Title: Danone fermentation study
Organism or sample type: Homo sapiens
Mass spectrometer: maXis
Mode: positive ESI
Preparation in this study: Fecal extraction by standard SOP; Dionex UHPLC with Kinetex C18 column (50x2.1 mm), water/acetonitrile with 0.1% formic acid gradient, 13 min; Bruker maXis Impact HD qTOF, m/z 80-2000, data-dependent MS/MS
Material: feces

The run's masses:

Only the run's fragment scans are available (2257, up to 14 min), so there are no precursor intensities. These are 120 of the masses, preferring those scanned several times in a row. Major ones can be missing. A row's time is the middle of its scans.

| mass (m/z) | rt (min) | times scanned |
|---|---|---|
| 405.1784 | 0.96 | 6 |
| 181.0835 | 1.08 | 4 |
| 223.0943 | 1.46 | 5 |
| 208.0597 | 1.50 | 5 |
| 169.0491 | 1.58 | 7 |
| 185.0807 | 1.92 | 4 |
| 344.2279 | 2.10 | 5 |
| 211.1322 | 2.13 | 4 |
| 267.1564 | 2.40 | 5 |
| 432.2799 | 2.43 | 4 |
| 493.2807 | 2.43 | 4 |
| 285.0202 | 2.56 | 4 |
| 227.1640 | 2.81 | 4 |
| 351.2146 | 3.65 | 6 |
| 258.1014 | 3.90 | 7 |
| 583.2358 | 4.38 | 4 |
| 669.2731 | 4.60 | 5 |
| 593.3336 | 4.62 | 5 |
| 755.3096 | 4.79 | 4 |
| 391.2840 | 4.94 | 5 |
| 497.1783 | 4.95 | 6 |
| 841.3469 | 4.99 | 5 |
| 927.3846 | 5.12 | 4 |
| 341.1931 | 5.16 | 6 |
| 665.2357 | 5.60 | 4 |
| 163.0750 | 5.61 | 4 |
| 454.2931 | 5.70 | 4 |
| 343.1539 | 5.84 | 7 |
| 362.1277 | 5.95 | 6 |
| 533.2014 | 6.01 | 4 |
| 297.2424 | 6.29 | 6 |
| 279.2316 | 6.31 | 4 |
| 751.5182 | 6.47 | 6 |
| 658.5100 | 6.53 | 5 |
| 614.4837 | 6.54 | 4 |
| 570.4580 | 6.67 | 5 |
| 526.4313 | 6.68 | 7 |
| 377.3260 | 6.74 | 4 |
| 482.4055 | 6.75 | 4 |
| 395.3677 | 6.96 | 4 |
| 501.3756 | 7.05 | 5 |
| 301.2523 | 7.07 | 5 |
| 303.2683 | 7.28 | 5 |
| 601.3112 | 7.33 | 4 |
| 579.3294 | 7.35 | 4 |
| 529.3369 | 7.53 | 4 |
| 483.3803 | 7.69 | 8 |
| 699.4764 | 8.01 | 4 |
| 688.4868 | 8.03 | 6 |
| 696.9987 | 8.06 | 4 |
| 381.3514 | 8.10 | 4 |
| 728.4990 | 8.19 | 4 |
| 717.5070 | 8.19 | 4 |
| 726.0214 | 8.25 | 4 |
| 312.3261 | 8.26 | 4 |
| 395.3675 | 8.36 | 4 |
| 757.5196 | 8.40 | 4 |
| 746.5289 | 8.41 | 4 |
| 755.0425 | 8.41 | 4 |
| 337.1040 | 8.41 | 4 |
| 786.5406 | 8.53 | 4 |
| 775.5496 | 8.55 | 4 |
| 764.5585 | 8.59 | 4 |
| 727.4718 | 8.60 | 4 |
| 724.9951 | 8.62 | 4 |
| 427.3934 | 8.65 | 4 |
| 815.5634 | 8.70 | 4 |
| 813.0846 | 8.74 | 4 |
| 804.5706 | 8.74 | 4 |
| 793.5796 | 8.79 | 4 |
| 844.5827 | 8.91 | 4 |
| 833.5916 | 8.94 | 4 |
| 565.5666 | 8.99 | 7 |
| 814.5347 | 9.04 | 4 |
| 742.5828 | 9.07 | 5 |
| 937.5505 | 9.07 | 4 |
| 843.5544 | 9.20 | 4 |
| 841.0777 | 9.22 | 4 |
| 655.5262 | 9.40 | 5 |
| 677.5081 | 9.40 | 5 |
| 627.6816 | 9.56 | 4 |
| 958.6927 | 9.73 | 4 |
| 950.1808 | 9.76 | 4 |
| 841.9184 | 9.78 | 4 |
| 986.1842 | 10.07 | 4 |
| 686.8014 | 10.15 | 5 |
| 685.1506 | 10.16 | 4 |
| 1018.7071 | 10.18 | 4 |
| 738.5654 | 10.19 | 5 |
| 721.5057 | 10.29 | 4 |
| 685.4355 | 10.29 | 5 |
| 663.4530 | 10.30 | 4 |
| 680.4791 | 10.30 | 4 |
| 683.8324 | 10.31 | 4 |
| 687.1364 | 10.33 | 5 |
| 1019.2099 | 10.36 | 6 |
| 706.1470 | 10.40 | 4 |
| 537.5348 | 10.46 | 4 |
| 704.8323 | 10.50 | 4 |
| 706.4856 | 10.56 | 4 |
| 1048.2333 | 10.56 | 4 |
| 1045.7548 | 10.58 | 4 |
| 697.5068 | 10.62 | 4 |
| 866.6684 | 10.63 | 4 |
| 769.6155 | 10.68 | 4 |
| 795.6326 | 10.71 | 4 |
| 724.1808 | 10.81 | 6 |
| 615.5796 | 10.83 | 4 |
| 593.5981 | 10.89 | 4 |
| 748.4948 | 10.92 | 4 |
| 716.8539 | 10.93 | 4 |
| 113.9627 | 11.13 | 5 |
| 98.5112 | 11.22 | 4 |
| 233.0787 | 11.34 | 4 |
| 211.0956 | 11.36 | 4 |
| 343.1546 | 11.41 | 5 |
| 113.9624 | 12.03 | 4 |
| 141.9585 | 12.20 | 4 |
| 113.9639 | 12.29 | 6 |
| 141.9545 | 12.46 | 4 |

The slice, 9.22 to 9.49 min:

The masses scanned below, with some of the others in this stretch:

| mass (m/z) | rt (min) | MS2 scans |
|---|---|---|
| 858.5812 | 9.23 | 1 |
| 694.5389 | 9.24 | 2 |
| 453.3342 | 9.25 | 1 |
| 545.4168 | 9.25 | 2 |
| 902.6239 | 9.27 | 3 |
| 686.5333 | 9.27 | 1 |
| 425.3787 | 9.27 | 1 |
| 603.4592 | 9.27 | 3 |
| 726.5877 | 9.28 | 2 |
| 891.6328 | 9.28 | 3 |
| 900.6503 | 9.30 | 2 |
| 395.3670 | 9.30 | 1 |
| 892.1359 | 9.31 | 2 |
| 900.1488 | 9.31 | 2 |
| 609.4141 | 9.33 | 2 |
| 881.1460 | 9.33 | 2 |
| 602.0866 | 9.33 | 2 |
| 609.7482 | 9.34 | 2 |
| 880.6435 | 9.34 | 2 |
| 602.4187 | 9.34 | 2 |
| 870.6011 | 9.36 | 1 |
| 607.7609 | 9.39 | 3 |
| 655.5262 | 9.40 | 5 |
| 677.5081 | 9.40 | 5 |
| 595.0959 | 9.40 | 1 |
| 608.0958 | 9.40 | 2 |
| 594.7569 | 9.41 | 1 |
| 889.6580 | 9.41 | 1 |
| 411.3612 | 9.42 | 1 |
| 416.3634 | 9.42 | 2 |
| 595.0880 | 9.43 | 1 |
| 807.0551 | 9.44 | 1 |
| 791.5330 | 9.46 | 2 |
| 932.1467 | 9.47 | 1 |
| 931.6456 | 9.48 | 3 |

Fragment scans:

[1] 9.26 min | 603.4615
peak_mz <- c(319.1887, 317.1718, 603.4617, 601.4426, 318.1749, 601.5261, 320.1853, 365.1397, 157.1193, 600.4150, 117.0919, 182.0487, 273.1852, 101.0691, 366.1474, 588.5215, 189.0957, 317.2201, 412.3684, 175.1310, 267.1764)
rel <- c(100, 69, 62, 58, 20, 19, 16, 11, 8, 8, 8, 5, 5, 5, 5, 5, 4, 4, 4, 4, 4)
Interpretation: Best ion formula, uncertain: C35H64NaO6+. (p = 0.61).
Candidates for C35H64O6 [M+Na]+, with the chance of each: Longifolicin, CCCCCCCCCCCCCCC(O)C1CCC(C(O)CCC(O)CCCCCCCC2=CC(C)OC2=O)O1 0.04 | Corossoline, CCCCCCCCCCCCC(O)C1CCC(C(O)CCCCC(O)CCCCCCCC2=CC(C)OC2=O)O1 0.03 | 4-deoxyannoreticuin, CCCCCCCCCCCCC(O)C1CCC(C(O)CCCCCC(O)CCCCCCC2=CC(C)OC2=O)O1 0.03 | none of these 0.90
Assigned peaks: 273.1852: C18H25O2+ | 317.1718: C17H26NaO4+ | 603.4617: C35H64NaO6+ precursor

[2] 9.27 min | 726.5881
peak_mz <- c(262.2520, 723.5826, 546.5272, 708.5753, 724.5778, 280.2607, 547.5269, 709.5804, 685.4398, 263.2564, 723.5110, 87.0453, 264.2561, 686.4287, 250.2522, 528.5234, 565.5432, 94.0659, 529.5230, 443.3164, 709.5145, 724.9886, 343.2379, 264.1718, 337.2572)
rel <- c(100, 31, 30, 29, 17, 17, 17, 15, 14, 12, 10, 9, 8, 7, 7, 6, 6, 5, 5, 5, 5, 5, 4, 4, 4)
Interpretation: Composition C42H80NO8+; not identified further. This scan alone may not settle the call.

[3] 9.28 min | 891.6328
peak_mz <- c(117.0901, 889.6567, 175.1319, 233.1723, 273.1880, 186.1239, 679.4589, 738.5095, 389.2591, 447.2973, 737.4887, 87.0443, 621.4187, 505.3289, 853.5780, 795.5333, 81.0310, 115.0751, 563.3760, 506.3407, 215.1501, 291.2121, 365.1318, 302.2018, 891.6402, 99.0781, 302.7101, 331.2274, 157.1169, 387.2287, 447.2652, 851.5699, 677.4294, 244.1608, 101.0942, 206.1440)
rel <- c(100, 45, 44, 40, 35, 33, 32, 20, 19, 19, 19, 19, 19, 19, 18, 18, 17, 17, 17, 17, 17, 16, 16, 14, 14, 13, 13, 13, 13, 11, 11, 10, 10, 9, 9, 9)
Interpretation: Small ions: 115.0751 C6H11O2+, 87.0443 C4H7O2+.

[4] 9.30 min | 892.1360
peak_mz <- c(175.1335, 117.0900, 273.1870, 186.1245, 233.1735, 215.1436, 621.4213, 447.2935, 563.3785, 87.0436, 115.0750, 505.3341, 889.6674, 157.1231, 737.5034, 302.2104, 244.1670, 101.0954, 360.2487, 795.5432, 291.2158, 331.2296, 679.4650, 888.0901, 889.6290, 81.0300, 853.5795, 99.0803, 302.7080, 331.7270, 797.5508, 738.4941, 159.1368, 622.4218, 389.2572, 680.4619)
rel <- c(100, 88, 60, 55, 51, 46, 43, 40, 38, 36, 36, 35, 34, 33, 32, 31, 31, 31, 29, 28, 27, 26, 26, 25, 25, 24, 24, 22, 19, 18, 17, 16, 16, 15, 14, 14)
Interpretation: Small ions: 99.0803 C6H11O+, 87.0436 C4H7O2+.

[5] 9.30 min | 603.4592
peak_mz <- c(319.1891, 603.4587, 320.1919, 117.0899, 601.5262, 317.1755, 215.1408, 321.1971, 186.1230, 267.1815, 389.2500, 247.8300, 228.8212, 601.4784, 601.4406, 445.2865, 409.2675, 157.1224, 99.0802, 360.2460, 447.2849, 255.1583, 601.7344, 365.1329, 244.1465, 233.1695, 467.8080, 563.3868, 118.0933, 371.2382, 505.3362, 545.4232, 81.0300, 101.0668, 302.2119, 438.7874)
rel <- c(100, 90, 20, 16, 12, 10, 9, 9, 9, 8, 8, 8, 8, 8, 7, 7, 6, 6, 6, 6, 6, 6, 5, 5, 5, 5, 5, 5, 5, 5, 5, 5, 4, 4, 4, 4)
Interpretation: Small ions: 157.1224 C9H17O2+, 99.0802 C6H11O+.

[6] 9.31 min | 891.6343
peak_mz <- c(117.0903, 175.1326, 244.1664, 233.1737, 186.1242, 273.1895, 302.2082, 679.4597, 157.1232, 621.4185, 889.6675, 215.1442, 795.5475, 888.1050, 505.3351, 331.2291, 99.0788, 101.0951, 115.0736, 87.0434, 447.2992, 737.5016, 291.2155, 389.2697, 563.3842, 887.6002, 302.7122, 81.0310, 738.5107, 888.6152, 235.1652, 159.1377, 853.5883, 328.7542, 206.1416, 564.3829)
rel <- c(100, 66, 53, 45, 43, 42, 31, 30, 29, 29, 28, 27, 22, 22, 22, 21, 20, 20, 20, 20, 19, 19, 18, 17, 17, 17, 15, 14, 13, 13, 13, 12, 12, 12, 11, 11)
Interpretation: Small ions: 159.1377 C9H19O2+, 87.0434 C4H7O2+.

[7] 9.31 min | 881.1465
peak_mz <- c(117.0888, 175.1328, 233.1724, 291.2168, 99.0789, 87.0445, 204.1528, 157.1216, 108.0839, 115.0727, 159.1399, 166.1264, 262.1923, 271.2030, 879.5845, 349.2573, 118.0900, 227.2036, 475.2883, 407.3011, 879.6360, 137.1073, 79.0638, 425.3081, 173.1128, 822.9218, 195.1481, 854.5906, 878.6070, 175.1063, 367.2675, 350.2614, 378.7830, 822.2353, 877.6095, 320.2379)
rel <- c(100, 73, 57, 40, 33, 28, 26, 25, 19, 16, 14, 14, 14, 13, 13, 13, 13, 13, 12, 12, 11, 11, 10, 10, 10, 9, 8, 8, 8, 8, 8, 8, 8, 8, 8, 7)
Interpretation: Small ions: 137.1073 C8H13N2+, 87.0445 C4H7O2+.

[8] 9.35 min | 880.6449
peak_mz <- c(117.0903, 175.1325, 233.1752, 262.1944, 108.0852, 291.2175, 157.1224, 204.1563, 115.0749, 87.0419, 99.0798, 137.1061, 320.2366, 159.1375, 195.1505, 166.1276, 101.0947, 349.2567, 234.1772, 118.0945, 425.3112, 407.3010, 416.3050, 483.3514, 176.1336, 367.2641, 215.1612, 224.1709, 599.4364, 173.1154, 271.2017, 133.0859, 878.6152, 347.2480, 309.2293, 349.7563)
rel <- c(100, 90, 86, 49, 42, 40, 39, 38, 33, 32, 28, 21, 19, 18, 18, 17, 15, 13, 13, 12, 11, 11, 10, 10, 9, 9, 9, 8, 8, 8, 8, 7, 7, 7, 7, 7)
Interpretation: Small ions: 157.1224 C9H17O2+, 133.0859 C6H13O3+.

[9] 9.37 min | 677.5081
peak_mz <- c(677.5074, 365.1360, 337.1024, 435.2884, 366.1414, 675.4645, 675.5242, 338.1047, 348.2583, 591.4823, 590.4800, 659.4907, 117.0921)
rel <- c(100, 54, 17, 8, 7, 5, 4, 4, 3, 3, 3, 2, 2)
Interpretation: Best ion formula, uncertain: C37H70N2NaO7+.

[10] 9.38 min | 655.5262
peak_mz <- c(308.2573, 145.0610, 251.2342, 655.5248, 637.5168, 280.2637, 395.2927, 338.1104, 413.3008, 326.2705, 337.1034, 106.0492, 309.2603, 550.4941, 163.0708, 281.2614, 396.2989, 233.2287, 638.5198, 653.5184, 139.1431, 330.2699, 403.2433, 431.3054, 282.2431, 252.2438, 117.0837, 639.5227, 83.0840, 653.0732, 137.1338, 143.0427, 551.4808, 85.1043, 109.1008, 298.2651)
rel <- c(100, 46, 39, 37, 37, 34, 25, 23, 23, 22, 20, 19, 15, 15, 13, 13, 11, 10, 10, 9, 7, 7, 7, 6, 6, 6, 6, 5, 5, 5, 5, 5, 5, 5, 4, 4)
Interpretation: C37H71N2O7+; most likely C37H70N2O7 as [M+H]+. No structure assigned. (p = 0.97). Likely class: Carboxylic acids and derivatives.
Assigned peaks: 106.0492: C3H8NO3+ | 109.1008: C8H13+ | 145.0610: C5H9N2O3+ | 163.0708: C5H11N2O4+ | 280.2637: C18H34NO+ | 282.2431: C17H32NO2+ | 308.2573: C19H34NO2+ | 326.2705: C22H34N2+• | 403.2433: C19H35N2O7+ | 413.3008: C22H41N2O5+ | 637.5168: C37H69N2O6+ (H2O lost)

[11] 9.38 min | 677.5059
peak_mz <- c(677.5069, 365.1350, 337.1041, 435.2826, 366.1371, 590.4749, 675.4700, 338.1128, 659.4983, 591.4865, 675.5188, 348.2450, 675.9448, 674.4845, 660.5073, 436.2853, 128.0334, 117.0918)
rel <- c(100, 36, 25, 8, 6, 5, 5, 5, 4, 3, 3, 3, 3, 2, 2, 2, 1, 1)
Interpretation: Elutes with scan 10, and the two masses fit one molecule, C37H70N2O7, as [M+H]+ there and [M+Na]+ here. The ion is then C37H70N2NaO7+.

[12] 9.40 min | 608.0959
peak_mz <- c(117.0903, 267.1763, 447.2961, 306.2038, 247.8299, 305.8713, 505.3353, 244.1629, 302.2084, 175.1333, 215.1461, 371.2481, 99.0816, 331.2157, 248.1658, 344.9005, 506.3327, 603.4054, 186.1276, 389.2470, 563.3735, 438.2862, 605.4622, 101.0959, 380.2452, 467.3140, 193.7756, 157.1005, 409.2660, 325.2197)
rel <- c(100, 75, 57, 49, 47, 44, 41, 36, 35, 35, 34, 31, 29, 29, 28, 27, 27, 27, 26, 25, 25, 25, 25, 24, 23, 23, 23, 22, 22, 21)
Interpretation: Small ions: 157.1005 C12H13+, 101.0959 C6H13O+.

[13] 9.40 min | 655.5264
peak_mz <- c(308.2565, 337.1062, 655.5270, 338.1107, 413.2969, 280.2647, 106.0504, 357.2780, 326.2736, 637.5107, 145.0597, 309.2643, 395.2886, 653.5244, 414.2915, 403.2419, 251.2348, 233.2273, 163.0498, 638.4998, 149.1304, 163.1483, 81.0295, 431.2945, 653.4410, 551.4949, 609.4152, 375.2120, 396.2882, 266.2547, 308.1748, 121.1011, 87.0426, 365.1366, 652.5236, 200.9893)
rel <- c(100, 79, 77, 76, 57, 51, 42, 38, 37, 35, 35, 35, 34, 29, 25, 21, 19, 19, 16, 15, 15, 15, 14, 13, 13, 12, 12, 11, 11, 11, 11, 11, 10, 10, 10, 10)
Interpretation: C37H71N2O7+; most likely C37H70N2O7 as [M+H]+. No structure assigned.

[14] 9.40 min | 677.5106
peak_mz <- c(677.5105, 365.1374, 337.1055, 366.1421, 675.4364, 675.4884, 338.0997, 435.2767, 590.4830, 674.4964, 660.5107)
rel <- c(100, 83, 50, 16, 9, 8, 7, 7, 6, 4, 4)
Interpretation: Comes out with scan 10, and together they fit one molecule, C37H70N2O7, as [M+H]+ there and [M+Na]+ here. That would make the ion C37H70N2NaO7+.

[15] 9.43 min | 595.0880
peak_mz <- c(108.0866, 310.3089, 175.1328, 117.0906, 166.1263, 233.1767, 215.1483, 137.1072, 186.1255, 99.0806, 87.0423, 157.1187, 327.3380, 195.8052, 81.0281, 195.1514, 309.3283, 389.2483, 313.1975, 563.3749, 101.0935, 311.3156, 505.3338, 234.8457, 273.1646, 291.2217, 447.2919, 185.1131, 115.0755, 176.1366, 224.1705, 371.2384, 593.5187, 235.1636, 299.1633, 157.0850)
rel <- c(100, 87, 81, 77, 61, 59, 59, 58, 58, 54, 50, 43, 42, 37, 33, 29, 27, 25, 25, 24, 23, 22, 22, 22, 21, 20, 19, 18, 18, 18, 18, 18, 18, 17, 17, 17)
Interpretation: Small ions: 137.1072 C8H13N2+, 115.0755 C6H11O2+, 99.0806 C6H11O+.

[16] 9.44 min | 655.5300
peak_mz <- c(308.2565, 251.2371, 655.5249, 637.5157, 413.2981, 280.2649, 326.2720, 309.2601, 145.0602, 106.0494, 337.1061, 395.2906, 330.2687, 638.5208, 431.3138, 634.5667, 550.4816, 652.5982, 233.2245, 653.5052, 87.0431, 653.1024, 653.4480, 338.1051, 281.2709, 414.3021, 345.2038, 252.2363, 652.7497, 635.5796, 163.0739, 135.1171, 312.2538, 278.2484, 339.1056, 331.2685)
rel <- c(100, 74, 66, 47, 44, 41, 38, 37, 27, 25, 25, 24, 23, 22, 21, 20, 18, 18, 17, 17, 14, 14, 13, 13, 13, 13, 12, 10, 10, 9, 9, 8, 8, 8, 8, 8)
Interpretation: Composition C42H71O5+; not identified further. This scan alone may not settle the call. Much of the strong signal is not assigned to this ion.

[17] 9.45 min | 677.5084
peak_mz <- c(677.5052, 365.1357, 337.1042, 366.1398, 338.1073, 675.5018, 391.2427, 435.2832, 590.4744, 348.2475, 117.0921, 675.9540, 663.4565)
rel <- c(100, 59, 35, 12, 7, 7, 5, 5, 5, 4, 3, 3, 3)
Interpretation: Comes out with scan 10, and the two masses fit one molecule, C37H70N2O7, as [M+H]+ there and [M+Na]+ here. That would make the ion C37H70N2NaO7+.

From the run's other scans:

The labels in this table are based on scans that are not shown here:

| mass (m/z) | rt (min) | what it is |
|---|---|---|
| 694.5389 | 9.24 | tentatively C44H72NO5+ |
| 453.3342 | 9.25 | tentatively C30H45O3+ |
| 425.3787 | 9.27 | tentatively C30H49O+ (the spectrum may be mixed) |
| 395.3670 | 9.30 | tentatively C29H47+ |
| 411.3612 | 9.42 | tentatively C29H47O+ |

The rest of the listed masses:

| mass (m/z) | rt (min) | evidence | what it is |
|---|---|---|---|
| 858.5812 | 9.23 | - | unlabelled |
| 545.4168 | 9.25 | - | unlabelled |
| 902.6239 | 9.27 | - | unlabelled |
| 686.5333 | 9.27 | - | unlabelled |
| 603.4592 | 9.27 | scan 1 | tentatively C35H64NaO6+ |
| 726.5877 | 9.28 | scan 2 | probably C42H80NO8+ |
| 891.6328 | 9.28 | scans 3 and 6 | unlabelled |
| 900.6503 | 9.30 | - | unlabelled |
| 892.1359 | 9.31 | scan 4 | unlabelled |
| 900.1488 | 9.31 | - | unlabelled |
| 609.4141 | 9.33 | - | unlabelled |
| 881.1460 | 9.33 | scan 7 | unlabelled |
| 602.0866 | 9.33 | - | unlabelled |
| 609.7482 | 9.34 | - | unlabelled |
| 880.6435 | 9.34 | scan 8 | unlabelled |
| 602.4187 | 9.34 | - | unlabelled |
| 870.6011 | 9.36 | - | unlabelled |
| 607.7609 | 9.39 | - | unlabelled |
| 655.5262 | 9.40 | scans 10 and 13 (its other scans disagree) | probably C37H70N2O7 [M+H]+ |
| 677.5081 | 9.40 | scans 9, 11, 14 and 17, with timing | probably [M+Na]+ of the molecule that gives 655.5262 (C37H70N2O7) |
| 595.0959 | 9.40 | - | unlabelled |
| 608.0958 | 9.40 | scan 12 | unlabelled |
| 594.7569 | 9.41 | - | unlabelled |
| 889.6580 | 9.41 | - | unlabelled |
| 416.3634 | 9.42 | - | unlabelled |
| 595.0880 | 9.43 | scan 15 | unlabelled |
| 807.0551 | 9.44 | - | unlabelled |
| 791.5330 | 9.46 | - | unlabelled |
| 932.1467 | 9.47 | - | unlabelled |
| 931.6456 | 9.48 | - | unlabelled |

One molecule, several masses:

- At 9.40 min, 2 masses probably come from one molecule, C37H70N2O7: 655.5262 [M+H]+ and 677.5081 [M+Na]+.